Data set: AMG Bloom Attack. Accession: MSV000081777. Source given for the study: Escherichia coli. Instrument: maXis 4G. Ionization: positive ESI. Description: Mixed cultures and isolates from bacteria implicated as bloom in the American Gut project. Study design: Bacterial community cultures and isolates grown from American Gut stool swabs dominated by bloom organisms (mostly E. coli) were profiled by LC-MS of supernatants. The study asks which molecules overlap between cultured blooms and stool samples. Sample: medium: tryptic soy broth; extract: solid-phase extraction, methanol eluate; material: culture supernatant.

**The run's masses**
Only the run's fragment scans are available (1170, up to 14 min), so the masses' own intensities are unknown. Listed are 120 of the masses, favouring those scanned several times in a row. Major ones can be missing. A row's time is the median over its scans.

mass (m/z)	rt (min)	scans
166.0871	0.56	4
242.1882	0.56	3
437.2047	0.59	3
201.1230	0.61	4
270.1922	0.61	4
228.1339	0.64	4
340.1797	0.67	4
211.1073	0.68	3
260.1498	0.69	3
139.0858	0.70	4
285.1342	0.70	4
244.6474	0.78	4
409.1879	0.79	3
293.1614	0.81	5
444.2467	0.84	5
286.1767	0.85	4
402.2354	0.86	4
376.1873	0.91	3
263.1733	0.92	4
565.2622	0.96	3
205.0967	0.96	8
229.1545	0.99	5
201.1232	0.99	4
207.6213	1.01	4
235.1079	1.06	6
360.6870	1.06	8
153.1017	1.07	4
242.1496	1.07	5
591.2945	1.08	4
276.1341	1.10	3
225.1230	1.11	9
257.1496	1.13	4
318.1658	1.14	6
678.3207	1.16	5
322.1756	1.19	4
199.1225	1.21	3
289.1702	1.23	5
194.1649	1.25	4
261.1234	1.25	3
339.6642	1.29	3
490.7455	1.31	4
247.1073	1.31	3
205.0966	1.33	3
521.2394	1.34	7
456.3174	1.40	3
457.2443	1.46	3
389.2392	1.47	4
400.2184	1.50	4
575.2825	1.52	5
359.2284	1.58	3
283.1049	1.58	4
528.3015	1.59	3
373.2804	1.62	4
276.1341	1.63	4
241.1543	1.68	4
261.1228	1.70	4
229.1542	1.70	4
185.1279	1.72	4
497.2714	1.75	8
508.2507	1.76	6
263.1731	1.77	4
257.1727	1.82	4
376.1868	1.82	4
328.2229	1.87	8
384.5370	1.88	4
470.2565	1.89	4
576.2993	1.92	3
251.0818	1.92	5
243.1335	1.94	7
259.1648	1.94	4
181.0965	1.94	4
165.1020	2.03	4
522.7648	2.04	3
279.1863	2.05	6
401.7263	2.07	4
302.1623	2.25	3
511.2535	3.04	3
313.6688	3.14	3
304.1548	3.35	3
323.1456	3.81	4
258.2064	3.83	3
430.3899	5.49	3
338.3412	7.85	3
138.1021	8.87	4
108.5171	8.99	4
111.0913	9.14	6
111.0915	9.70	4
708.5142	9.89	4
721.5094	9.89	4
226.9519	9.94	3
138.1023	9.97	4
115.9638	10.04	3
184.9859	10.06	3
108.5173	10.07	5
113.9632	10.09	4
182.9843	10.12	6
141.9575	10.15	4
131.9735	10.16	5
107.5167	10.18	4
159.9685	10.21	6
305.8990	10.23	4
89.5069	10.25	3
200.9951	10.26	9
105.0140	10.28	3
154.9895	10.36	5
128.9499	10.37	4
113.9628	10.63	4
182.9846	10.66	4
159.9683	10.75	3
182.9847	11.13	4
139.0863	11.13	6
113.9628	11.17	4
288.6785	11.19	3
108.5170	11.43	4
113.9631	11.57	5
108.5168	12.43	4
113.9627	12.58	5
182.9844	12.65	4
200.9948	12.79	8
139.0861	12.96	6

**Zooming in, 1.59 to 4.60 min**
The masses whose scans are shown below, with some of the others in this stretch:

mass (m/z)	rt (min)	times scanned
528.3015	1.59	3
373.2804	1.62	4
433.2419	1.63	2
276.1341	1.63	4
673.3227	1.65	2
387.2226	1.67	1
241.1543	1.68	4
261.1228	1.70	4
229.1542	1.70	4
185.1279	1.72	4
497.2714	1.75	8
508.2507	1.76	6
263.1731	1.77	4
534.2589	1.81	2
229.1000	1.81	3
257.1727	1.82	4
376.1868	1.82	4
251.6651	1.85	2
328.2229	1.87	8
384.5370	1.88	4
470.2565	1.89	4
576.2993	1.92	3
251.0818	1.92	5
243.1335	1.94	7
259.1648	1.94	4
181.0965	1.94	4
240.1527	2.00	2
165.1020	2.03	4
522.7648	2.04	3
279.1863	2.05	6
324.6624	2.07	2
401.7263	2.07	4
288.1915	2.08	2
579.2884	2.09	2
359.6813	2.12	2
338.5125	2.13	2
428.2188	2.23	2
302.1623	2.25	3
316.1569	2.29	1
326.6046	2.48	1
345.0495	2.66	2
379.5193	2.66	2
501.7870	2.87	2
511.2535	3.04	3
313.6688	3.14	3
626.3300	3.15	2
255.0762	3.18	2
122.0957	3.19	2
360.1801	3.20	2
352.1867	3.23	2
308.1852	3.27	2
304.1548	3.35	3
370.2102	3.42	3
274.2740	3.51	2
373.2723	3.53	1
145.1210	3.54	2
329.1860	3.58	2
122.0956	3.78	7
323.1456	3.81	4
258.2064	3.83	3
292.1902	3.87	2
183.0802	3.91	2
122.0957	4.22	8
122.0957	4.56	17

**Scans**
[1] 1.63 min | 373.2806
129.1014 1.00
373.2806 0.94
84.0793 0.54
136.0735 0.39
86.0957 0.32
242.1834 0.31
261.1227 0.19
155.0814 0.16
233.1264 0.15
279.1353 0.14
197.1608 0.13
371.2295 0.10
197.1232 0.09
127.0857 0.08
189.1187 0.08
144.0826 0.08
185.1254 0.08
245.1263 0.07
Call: [M+H]+ of C18H36N4O4; a weak lead is Leu-Lys-Leu, CC(C)CC(N)C(=O)NC(CCCCN)C(=O)NC(CC(C)C)C(=O)O or something close to it.
Annotated peaks: 84.0793 C5H10N+; 86.0957 C5H12N+; 127.0857 C6H11N2O+; 129.1014 C6H13N2O+; 155.0814 C7H11N2O2+; 197.1232 C5H17N4O4+; 242.1834 C12H24N3O2+; 245.1263 C9H17N4O4+; 373.2806 C18H37N4O4+ (precursor)

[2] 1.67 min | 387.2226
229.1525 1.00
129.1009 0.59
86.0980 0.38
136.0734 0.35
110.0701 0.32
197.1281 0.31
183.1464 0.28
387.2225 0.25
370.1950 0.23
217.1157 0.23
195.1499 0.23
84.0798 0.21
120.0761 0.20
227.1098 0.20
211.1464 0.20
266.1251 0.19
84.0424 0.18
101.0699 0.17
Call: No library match. No confident formula. Neutral losses: NH3 to 370.1950. Low-mass fragments fit 101.0699 C4H9N2O+, 84.0798 C5H10N+. Often a marker: 84.0798 (lysine or pipecolate immonium); isomers are possible.

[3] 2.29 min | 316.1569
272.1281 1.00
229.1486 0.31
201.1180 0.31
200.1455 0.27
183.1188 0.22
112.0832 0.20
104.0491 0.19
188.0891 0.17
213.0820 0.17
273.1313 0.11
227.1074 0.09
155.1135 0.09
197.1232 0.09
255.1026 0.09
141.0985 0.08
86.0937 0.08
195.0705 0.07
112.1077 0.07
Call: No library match. Candidate ion formulas, none certain: C15H26NO4S+, score 0.27.

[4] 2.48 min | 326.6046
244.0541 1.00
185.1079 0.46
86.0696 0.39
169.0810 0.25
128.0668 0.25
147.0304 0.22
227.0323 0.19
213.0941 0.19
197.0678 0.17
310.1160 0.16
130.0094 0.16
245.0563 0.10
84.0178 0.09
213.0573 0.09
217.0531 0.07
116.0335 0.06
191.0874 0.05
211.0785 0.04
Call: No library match. No confident formula. Low-mass fragments fit 116.0335 C4H6NO3+, 86.0696 C3H8N3+.

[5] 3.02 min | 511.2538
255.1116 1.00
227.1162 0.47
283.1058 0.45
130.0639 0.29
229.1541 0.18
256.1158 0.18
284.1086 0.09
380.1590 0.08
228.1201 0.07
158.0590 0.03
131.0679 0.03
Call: Likely formula C27H34N4O6 ([M+H]+, ion C27H35N4O6+).
Annotated peaks: 130.0639 C9H8N+; 227.1162 C14H15N2O+; 229.1541 C11H21N2O3+; 255.1116 C15H15N2O2+; 380.1590 C21H22N3O4+

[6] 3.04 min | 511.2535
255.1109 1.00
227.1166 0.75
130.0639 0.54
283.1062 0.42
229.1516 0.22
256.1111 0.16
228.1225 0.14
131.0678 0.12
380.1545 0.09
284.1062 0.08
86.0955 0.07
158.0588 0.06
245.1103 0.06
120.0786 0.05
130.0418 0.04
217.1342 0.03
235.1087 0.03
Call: Likely formula C27H34N4O6 ([M+H]+, ion C27H35N4O6+).
Annotated peaks: 86.0955 C5H12N+; 130.0639 C9H8N+; 158.0588 C10H8NO+; 227.1166 C14H15N2O+; 245.1103 C10H17N2O5+; 255.1109 C15H15N2O2+; 256.1111 C19H14N+; 283.1062 C16H15N2O3+

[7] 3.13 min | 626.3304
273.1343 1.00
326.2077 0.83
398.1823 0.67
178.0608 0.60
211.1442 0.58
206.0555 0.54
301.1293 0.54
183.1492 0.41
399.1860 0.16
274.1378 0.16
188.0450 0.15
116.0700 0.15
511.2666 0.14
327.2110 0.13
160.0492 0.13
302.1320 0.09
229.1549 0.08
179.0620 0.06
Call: Likely formula C31H43N7O7 ([M+H]+, ion C31H44N7O7+).
Annotated peaks: 116.0700 C5H10NO2+; 160.0492 C8H6N3O+; 178.0608 C8H8N3O2+; 183.1492 C10H19N2O+; 188.0450 C9H6N3O2+; 206.0555 C9H8N3O3+; 211.1442 C11H19N2O2+; 229.1549 C11H21N2O3+; 398.1823 C20H24N5O4+

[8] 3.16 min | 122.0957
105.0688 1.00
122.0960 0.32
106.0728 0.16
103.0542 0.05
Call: The ion is C8H12N+. Class: Benzene and substituted derivatives.
Annotated peaks: 105.0688 C8H9+ loss of NH3; 122.0960 C8H12N+ (precursor)

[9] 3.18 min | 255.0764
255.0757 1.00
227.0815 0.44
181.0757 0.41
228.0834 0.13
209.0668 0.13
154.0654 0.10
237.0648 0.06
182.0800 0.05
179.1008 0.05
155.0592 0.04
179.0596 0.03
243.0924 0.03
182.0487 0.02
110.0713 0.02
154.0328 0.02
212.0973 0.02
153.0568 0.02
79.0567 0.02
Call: Likely formula C14H10N2O3 ([M+H]+, ion C14H11N2O3+).
Annotated peaks: 154.0654 C11H8N+; 155.0592 C10H7N2+; 179.0596 C12H7N2+ loss of C2H4O3; 181.0757 C12H9N2+ loss of C2H2O3; 227.0815 C13H11N2O2+ loss of CO; 237.0648 C14H9N2O2+ loss of H2O; 255.0757 C14H11N2O3+ (precursor)
Possible structures for C14H10N2O3 [M+H]+ (probability): 9H-Pyrido(3,4-b)indole-3-carboxylic acid, 1-acetyl-, CC(=O)c1nc(C(=O)O)cc2c1[nH]c1ccccc12 (0.15); O=C(O)c1cc2c([nH]c3ccccc32)c(C=CO)n1 (in silico) (0.10); something else (0.75)

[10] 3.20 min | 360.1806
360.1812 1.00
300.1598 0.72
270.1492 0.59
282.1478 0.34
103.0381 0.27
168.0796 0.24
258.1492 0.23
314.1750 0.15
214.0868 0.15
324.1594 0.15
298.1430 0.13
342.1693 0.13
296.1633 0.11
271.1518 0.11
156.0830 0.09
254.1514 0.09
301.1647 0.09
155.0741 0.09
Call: Likely formula C20H25NO5 ([M+H]+, ion C20H26NO5+).
Annotated peaks: 103.0381 C4H7O3+; 168.0796 C12H10N+; 214.0868 C13H12NO2+; 254.1514 C17H20NO+; 258.1492 C16H20NO2+; 270.1492 C17H20NO2+ loss of C3H6O3; 282.1478 C18H20NO2+ loss of C2H6O3; 296.1633 C19H22NO2+ loss of CH2O2 + H2O; 298.1430 C18H20NO3+ loss of C2H6O2; 300.1598 C18H22NO3+ loss of C2H4O2; 314.1750 C19H24NO3+ loss of CH2O2; 324.1594 C20H22NO3+ loss of 2 H2O; 342.1693 C20H24NO4+ loss of H2O

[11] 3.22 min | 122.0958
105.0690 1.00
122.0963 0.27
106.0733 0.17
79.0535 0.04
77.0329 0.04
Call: The ion is C8H12N+. Class: Benzene and substituted derivatives.
Annotated peaks: 105.0690 C8H9+ loss of NH3; 122.0963 C8H12N+ (precursor)

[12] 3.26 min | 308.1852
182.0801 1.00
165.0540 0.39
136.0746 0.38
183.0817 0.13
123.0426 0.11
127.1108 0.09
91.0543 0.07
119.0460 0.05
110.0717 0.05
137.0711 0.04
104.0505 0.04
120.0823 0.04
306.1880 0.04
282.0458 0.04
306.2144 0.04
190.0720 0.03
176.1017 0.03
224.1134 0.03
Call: Formula C17H25NO4, ion [M+H]+. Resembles Tyr-C8:0 (CCCCCCCC(=O)NC(Cc1ccc(O)cc1)C(=O)O) but not peak for peak; possibly an isomer.
Annotated peaks: 91.0543 C7H7+; 123.0426 C7H7O2+; 127.1108 C8H15O+; 136.0746 C8H10NO+; 165.0540 C9H9O3+; 182.0801 C9H12NO3+

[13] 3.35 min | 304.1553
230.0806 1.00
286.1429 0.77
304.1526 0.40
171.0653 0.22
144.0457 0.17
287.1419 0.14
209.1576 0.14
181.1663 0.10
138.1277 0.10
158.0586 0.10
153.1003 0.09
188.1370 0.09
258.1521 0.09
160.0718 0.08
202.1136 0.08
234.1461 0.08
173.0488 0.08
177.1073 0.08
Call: Likely formula C17H21NO4 ([M+H]+, ion C17H22NO4+).
Annotated peaks: 138.1277 C9H16N+; 144.0457 C9H6NO+; 158.0586 C10H8NO+; 171.0653 C8H11O4+; 230.0806 C13H12NO3+ loss of C4H10O; 234.1461 C14H20NO2+ loss of C3H2O2; 286.1429 C17H20NO3+ loss of H2O; 304.1526 C17H22NO4+ (precursor)
Possible structures for C17H21NO4 [M+H]+ (probability): Hydromorphinol, CN1CCC23c4c5ccc(O)c4OC2C(O)CCC3(O)C1C5 (0.10); CCc1cc2c(cc1=COCC(C)C)NC=C(C(=O)O)C=2O (0.04); something else (0.86)

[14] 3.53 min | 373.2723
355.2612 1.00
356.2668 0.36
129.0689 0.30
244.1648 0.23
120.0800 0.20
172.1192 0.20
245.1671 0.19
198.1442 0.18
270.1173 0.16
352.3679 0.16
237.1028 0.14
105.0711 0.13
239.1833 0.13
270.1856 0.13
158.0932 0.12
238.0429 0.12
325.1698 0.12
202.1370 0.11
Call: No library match. Candidate ion formulas, none certain: C19H37N2O5+, score 0.12. Neutral losses: H2O to 355.2612.

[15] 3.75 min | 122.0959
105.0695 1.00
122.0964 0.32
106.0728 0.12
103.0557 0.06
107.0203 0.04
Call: The ion is C8H12N+. Class: Benzene and substituted derivatives.
Annotated peaks: 105.0695 C8H9+ loss of NH3; 122.0964 C8H12N+ (precursor)

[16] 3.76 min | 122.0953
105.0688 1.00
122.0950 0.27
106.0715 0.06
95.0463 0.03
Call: The ion is C8H12N+. Class: Benzene and substituted derivatives.
Annotated peaks: 105.0688 C8H9+ loss of NH3; 122.0950 C8H12N+ (precursor)

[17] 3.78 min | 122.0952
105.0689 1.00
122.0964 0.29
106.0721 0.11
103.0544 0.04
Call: The ion is C8H12N+. Class: Benzene and substituted derivatives.
Annotated peaks: 105.0689 C8H9+ loss of NH3; 122.0964 C8H12N+ (precursor)

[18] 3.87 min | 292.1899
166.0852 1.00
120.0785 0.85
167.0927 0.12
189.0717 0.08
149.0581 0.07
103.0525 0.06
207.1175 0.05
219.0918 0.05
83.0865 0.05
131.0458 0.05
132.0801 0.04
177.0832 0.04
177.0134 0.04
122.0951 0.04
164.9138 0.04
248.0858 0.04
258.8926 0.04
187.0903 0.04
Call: Likely formula C17H25NO3 ([M+H]+, ion C17H26NO3+). Class: Carboxylic acids and derivatives.
Annotated peaks: 83.0865 C6H11+; 103.0525 C8H7+; 132.0801 C9H10N+; 149.0581 C9H9O2+; 166.0852 C9H12NO2+; 207.1175 C16H15+
Possible structures for C17H25NO3 [M+H]+ (probability): Phe-C8:0, CCCCCCCC(=O)NC(Cc1ccccc1)C(=O)O (0.19); something else (0.81)

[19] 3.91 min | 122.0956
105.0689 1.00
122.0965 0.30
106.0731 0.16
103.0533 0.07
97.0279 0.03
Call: The ion is C8H12N+. Class: Benzene and substituted derivatives.
Annotated peaks: 105.0689 C8H9+ loss of NH3; 122.0965 C8H12N+ (precursor)

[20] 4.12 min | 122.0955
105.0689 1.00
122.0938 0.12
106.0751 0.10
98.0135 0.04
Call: The ion is C8H12N+. Class: Benzene and substituted derivatives.
Annotated peaks: 105.0689 C8H9+ loss of NH3

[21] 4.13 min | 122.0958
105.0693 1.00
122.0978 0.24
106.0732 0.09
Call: The ion is C8H12N+. Class: Benzene and substituted derivatives.
Annotated peaks: 105.0693 C8H9+ loss of NH3; 122.0978 C8H12N+ (precursor)

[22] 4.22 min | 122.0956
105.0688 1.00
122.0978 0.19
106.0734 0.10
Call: The ion is C8H12N+. Class: Benzene and substituted derivatives.
Annotated peaks: 105.0688 C8H9+ loss of NH3; 122.0978 C8H12N+ (precursor)

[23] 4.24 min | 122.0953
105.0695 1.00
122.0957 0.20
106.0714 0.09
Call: The ion is C8H12N+.
Annotated peaks: 105.0695 C8H9+ loss of NH3; 122.0957 C8H12N+ (precursor)

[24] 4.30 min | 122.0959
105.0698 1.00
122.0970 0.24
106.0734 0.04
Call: The ion is C8H12N+. Class: Benzene and substituted derivatives.
Annotated peaks: 105.0698 C8H9+ loss of NH3; 122.0970 C8H12N+ (precursor)

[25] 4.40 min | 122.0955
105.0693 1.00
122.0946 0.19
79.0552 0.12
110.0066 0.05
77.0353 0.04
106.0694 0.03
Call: The ion is C8H12N+. Class: Benzene and substituted derivatives.
Annotated peaks: 79.0552 C6H7+ loss of C2H5N; 105.0693 C8H9+ loss of NH3; 122.0946 C8H12N+ (precursor)

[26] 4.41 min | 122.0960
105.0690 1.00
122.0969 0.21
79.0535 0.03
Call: The ion is C8H12N+. Class: Benzene and substituted derivatives.
Annotated peaks: 105.0690 C8H9+ loss of NH3; 122.0969 C8H12N+ (precursor)

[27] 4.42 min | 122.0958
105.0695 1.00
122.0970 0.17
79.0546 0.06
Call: The ion is C8H12N+. Class: Benzene and substituted derivatives.
Annotated peaks: 79.0546 C6H7+ loss of C2H5N; 105.0695 C8H9+ loss of NH3; 122.0970 C8H12N+ (precursor)

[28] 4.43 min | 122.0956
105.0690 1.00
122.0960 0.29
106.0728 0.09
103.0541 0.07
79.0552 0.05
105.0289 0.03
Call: The ion is C8H12N+.
Annotated peaks: 79.0552 C6H7+ loss of C2H5N; 105.0690 C8H9+ loss of NH3; 122.0960 C8H12N+ (precursor)

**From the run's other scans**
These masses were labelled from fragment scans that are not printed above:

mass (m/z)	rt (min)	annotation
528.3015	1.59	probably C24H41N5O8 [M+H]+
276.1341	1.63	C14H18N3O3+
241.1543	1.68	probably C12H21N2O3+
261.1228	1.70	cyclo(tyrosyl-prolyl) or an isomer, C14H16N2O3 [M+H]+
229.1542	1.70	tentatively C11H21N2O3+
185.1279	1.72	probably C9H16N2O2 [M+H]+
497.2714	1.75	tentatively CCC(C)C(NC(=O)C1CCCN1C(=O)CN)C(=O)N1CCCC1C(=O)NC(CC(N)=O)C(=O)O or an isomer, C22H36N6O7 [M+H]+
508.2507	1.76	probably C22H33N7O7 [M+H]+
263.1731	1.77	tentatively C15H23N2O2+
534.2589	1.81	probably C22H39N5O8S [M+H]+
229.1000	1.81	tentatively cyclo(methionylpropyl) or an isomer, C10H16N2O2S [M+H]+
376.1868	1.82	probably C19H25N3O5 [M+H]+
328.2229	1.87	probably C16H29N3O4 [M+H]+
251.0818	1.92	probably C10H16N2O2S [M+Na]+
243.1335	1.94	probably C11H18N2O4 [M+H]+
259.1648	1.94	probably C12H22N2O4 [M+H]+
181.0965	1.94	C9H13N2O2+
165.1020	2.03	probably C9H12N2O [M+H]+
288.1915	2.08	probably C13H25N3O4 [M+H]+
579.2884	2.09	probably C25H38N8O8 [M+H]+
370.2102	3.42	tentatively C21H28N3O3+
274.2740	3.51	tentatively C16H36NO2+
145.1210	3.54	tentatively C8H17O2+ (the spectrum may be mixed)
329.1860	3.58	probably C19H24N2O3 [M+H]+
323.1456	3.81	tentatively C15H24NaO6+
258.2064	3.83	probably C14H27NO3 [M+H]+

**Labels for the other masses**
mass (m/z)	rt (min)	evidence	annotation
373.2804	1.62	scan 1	tentatively Leu-Lys-Leu or an isomer, C18H36N4O4 [M+H]+
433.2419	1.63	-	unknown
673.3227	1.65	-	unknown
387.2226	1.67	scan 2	unknown
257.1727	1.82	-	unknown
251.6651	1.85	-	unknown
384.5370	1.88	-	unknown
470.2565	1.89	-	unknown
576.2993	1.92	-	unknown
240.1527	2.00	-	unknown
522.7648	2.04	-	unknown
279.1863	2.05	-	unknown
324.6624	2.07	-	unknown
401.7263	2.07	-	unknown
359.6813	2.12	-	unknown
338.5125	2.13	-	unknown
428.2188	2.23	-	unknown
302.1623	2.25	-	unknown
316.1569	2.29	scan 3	unknown
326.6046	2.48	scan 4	unknown
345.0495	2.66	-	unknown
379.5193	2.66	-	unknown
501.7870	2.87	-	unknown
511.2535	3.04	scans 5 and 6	probably C27H34N4O6 [M+H]+
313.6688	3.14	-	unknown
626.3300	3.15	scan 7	probably C31H43N7O7 [M+H]+
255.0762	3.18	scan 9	probably C14H10N2O3 [M+H]+
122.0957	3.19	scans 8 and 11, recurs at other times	C8H12N+ (perhaps background, or a peak's tail)
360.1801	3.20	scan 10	probably C20H25NO5 [M+H]+
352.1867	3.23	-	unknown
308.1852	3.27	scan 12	tentatively Tyr-C8:0 or an isomer, C17H25NO4 [M+H]+
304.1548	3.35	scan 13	probably C17H21NO4 [M+H]+
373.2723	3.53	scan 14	unknown
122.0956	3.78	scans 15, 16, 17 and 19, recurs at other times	C8H12N+ (perhaps background, or a peak's tail)
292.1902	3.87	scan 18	probably C17H25NO3 [M+H]+
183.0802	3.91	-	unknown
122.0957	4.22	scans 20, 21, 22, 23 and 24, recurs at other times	C8H12N+ (perhaps background, or a peak's tail)
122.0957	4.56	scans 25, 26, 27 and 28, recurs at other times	C8H12N+ (perhaps background, or a peak's tail)